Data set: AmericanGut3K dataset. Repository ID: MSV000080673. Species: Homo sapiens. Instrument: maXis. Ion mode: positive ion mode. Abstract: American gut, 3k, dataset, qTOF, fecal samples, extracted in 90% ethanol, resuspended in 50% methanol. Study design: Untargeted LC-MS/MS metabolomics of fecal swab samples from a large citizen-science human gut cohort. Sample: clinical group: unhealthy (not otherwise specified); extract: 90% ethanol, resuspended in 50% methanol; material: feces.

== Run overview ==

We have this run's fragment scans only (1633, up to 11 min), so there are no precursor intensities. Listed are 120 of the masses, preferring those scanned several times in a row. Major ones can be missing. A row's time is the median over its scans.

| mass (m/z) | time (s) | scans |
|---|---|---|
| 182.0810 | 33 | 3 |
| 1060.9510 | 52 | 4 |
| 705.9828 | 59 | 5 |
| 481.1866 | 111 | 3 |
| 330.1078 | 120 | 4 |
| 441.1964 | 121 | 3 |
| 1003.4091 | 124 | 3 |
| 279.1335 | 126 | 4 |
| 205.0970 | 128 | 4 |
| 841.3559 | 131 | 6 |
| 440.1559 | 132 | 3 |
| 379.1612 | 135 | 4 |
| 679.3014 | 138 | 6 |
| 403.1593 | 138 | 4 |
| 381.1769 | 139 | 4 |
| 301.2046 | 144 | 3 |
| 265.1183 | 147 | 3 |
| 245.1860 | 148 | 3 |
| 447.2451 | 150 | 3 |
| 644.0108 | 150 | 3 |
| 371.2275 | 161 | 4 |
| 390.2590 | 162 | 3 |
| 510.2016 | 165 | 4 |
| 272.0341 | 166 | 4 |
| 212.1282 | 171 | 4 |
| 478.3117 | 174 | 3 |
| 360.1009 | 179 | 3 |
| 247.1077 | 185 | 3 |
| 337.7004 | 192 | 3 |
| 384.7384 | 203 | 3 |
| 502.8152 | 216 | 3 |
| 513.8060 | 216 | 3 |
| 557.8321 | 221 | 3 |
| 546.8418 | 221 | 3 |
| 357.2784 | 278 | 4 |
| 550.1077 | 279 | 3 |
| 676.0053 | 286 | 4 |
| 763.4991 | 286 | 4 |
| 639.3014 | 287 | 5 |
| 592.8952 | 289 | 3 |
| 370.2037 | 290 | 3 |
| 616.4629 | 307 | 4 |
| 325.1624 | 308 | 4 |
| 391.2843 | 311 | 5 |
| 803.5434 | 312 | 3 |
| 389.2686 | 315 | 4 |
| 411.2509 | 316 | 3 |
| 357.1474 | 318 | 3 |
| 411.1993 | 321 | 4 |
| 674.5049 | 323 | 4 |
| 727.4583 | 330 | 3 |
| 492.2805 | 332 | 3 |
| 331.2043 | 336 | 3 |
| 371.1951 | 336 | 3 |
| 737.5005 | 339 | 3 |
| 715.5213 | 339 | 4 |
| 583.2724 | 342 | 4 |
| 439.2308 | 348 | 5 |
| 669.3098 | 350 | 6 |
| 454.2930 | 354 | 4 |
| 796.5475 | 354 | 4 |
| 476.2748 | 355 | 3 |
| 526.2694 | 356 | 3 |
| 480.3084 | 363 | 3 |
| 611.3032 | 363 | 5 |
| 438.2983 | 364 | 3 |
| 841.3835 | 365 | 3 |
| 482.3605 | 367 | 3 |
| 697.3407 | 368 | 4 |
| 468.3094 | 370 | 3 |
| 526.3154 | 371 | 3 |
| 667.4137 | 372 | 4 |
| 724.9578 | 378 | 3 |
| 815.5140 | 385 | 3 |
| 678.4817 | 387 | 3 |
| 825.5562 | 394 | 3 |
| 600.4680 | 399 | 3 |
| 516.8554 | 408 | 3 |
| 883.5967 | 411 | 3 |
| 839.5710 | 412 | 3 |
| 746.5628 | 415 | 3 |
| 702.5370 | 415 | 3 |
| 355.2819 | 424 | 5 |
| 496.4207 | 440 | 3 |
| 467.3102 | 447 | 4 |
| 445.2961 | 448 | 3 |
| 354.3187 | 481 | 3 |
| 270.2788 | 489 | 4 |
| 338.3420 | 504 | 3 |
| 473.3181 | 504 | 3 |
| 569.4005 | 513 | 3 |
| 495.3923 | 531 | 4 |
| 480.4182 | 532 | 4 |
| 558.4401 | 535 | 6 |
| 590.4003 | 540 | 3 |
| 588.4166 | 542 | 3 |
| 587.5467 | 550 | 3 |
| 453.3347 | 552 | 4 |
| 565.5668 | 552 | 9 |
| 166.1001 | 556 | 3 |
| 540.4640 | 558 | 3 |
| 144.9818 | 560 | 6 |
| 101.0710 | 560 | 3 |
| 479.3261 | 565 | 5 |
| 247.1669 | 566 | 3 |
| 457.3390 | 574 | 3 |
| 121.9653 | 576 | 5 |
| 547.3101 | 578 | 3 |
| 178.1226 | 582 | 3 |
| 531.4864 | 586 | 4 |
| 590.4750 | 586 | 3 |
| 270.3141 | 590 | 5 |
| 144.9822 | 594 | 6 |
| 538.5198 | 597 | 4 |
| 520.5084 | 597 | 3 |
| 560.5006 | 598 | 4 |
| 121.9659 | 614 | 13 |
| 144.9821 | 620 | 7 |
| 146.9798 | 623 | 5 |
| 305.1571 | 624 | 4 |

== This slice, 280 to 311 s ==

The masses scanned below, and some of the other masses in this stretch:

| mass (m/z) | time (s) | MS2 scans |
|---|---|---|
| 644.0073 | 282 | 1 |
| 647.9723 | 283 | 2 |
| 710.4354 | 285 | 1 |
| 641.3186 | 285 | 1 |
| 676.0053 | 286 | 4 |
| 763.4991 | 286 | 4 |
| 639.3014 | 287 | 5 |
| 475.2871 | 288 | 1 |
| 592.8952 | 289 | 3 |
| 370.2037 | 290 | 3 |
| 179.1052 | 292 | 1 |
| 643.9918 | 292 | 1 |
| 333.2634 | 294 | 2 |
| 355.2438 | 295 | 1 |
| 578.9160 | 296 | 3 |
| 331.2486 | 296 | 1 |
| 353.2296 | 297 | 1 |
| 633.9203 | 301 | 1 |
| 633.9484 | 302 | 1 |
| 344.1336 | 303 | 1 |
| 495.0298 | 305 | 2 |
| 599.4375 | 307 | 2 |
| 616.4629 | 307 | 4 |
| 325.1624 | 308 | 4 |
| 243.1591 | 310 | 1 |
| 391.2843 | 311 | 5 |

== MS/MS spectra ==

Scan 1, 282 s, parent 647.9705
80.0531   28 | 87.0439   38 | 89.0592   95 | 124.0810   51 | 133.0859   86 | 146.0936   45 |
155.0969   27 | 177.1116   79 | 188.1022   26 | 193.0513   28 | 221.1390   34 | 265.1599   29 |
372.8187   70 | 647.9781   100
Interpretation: Fragments with one fitting formula: 89.0592 C4H9O2+, 87.0439 C4H7O2+. Often a marker: 89.0592 (polyethylene glycol unit); isomers are possible.

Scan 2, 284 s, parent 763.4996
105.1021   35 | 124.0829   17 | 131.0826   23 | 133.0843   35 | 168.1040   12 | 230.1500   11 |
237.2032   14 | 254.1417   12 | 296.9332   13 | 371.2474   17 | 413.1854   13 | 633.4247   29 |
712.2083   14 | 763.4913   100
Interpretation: Fragments with one fitting formula: 105.1021 C4H13N2O+.

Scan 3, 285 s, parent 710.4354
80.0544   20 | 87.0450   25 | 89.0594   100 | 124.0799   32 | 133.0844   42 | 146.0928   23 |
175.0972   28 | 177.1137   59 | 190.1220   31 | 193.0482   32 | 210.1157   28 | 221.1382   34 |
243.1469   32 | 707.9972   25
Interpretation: Fragments with one fitting formula: 89.0594 C4H9O2+. Often a marker: 89.0594 (polyethylene glycol unit); isomers are possible.

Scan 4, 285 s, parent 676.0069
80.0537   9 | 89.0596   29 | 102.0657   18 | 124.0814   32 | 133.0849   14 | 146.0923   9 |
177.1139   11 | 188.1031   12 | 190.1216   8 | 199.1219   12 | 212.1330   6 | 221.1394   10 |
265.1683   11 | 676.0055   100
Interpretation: Fragments with one fitting formula: 102.0657 C3H8N3O+, 89.0596 C4H9O2+. Often a marker: 89.0596 (polyethylene glycol unit); isomers are possible.

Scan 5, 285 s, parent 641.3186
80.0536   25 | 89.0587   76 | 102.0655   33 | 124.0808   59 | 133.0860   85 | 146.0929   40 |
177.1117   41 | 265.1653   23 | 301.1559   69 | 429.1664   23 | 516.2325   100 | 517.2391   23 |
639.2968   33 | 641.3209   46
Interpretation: Fragments with one fitting formula: 102.0655 C3H8N3O+, 89.0587 C4H9O2+. Often a marker: 89.0587 (polyethylene glycol unit); isomers are possible.

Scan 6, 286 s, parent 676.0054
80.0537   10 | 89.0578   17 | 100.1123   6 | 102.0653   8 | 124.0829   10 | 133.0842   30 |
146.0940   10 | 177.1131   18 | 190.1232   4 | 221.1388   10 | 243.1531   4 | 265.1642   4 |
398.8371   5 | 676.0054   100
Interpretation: Fragments with one fitting formula: 102.0653 C3H8N3O+, 100.1123 C6H14N+.

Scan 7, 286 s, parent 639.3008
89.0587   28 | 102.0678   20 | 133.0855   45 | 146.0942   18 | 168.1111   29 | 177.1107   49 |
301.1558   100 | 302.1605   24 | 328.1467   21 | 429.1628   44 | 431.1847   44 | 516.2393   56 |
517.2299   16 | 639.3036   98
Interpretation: Fragments with one fitting formula: 89.0587 C4H9O2+. Often a marker: 89.0587 (polyethylene glycol unit); isomers are possible.

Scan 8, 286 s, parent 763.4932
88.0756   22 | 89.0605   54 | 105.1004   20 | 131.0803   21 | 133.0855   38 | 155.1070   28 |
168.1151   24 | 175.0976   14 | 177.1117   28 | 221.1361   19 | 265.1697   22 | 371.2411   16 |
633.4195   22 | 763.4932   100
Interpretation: Fragments with one fitting formula: 131.0803 C5H11N2O2+, 88.0756 C4H10NO+.

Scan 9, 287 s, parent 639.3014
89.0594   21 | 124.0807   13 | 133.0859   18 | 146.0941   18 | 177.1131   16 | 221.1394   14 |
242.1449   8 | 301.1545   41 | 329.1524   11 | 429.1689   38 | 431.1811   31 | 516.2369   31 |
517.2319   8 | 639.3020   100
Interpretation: Fragments with one fitting formula: 89.0594 C4H9O2+. Often a marker: 89.0594 (polyethylene glycol unit); isomers are possible.

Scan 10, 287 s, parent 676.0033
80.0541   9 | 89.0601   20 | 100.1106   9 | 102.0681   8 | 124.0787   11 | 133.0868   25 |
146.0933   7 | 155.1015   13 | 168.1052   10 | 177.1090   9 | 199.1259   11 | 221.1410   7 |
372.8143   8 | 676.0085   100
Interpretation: Fragments with one fitting formula: 89.0601 C4H9O2+. Often a marker: 89.0601 (polyethylene glycol unit); isomers are possible.

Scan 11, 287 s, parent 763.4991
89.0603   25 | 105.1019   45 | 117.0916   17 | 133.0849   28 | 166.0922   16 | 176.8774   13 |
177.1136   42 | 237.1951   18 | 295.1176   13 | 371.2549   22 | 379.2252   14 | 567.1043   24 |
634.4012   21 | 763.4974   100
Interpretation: Fragments with one fitting formula: 105.1019 C4H13N2O+.

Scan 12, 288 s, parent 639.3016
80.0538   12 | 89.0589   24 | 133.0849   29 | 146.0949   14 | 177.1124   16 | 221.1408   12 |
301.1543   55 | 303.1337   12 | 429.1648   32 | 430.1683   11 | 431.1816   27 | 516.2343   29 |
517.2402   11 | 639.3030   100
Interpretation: Fragments with one fitting formula: 89.0589 C4H9O2+. Often a marker: 89.0589 (polyethylene glycol unit); isomers are possible.

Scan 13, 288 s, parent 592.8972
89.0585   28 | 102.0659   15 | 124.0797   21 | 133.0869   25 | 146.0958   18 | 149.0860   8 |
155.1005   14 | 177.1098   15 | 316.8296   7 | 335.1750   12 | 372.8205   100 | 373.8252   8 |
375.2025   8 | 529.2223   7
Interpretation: Reads as inorganic or metal-containing ion. This scan alone may not settle the call. (p = 0.72)

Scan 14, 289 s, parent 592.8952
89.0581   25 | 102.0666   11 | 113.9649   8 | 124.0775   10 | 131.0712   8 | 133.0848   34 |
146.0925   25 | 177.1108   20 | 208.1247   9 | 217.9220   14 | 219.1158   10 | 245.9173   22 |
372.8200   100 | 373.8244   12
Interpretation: Reads as inorganic or metal-containing ion. This scan alone may not settle the call. (p = 0.78)

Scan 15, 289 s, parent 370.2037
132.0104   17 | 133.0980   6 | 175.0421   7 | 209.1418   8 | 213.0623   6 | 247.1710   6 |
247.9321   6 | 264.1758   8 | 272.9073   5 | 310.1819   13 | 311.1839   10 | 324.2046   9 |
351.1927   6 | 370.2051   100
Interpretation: Precursor loses C2H4O2 to 310.1819. Best ion formula, uncertain: C19H32NO4S+. This scan alone may not settle the call.

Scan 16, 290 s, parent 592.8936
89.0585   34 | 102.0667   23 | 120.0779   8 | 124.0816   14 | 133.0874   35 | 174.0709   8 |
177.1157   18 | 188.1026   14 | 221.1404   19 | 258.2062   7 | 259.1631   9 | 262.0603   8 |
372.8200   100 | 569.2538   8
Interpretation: Reads as inorganic or metal-containing ion. This scan alone may not settle the call. (p = 0.78)

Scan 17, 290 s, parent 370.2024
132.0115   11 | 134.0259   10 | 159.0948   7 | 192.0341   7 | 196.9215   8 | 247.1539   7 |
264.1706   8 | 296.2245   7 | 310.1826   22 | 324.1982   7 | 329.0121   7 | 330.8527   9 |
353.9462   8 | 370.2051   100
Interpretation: Best ion formula, uncertain: C19H32NO4S+. This scan alone may not settle the call.

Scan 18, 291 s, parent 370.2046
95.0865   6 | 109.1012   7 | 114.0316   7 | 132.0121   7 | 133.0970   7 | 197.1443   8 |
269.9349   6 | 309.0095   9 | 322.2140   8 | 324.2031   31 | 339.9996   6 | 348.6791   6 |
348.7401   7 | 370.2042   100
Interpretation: The ion is C19H32NO4S+. This scan alone may not settle the call.

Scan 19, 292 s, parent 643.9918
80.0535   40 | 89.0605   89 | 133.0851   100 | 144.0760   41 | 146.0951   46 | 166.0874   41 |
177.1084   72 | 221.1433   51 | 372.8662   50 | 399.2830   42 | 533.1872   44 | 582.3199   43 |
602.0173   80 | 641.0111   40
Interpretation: Fragments with one fitting formula: 146.0951 C10H12N+, 144.0760 C5H10N3O2+.

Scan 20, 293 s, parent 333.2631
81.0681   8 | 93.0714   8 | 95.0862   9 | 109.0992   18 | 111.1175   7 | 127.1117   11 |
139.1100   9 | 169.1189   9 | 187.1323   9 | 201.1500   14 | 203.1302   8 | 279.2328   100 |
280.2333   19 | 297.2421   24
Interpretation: Precursor loses 2 H2O to 297.2421. The ion is C18H37O5+. This scan alone may not settle the call.

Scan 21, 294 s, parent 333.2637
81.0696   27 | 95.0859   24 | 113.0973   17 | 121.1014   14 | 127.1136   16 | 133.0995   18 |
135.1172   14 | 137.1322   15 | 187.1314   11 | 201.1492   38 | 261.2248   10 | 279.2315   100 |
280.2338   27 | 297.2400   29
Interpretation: Precursor loses 3 H2O to 279.2315. The ion is C18H37O5+. This scan alone may not settle the call. (p = 0.96).
Ranked candidates for C18H36O5 [M+H]+:
- Isophloionolic acid, O=C(O)CCCCCCCC(O)C(O)CCCCCCCCO (0.13)
- 9,10,13-trihydroxystearic acid, CCCCCC(O)CCC(O)C(O)CCCCCCCC(=O)O (0.04)
- 9,10,12-trihydroxyoctadecanoic acid, CCCCCCC(O)CC(O)C(O)CCCCCCCC(=O)O (0.03)
- none of these (0.80)

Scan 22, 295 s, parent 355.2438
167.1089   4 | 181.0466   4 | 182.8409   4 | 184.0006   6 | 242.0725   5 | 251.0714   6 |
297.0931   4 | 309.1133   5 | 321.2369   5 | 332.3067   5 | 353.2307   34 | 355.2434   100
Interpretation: Best ion formula, uncertain: C18H36NaO5+. This ion alone may not settle the call.

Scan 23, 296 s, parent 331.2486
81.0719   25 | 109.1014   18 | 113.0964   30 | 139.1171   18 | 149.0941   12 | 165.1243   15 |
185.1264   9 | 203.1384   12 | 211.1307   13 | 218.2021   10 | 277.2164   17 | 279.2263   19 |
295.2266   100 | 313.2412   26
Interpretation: Precursor loses 2 H2O to 295.2266, 3 H2O to 277.2164. Best ion formula, uncertain: C18H35O5+. (p = 0.55)

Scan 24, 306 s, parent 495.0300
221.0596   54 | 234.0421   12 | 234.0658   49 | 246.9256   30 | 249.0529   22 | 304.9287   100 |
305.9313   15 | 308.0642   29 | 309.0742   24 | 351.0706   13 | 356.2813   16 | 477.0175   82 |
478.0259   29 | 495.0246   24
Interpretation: Precursor loses H2O to 477.0175.

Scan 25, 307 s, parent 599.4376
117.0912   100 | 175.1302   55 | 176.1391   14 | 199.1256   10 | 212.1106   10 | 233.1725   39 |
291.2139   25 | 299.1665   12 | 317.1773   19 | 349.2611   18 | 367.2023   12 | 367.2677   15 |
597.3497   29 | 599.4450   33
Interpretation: [M+H]+ of C30H62O11; best candidate, uncertain: PPG (10), CC(O)COC(C)COC(C)COC(C)COC(C)COC(C)COC(C)COC(C)COC(C)COC(C)CO.

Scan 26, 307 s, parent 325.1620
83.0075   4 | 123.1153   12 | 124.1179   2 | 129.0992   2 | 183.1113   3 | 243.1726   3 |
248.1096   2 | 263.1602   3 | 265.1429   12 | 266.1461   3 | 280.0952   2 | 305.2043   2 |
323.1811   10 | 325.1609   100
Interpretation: Best ion formula, uncertain: C15H26NaO6+. This scan alone may not settle the call.

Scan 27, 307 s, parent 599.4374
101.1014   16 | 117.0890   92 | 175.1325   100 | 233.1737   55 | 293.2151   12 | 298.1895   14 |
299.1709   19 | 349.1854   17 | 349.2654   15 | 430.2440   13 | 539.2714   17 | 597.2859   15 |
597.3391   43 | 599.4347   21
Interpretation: [M+H]+ of C30H62O11; best candidate, uncertain: PPG (10), CC(O)COC(C)COC(C)COC(C)COC(C)COC(C)COC(C)COC(C)COC(C)COC(C)CO.

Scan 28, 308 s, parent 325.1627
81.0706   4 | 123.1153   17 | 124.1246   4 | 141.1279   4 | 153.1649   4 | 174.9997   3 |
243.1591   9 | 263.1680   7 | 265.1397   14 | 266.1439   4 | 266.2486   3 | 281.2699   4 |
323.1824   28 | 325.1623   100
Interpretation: Precursor loses C2H4O2 to 265.1397. Best ion formula, uncertain: C15H26NaO6+. This scan alone may not settle the call.

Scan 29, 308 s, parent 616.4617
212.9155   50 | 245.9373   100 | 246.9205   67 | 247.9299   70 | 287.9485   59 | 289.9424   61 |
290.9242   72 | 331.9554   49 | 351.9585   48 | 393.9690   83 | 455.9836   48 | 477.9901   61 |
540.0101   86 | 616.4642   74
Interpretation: Best ion formula, uncertain: C30H66NO11+. This scan alone may not settle the call. Some main peaks are unassigned, so the spectrum may be mixed.

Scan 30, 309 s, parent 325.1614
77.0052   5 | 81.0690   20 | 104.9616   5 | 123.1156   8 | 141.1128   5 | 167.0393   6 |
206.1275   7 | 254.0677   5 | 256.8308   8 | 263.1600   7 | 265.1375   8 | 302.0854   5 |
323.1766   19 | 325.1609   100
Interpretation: Best ion formula, uncertain: C15H26NaO6+.

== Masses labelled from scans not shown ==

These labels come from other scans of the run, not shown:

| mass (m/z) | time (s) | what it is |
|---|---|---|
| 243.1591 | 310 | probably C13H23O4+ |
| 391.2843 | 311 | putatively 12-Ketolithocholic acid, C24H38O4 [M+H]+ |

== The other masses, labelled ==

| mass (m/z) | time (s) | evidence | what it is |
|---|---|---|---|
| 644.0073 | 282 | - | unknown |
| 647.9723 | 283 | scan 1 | unknown |
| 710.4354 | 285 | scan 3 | unknown |
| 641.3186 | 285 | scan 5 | unknown |
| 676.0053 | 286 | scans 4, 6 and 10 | unknown |
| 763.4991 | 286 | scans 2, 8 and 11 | unknown |
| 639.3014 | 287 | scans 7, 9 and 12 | unknown |
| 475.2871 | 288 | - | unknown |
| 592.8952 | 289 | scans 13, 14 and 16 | probably an inorganic or metal-containing ion |
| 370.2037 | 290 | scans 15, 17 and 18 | tentatively C19H32NO4S+ |
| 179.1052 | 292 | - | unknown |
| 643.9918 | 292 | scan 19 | unknown |
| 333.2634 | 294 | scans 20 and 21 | probably C18H37O5+ |
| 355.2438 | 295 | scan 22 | tentatively C18H36NaO5+ |
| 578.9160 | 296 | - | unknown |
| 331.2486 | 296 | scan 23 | tentatively C18H35O5+ |
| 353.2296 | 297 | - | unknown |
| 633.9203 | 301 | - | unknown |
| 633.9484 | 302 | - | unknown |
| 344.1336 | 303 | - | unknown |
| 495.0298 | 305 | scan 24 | unknown |
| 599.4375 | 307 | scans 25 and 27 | tentatively PPG (10), C30H62O11 [M+H]+, usually a lab contaminant |
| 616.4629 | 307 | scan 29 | tentatively C30H66NO11+ (the spectrum may be mixed) |
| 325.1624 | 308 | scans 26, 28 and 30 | tentatively C15H26NaO6+ |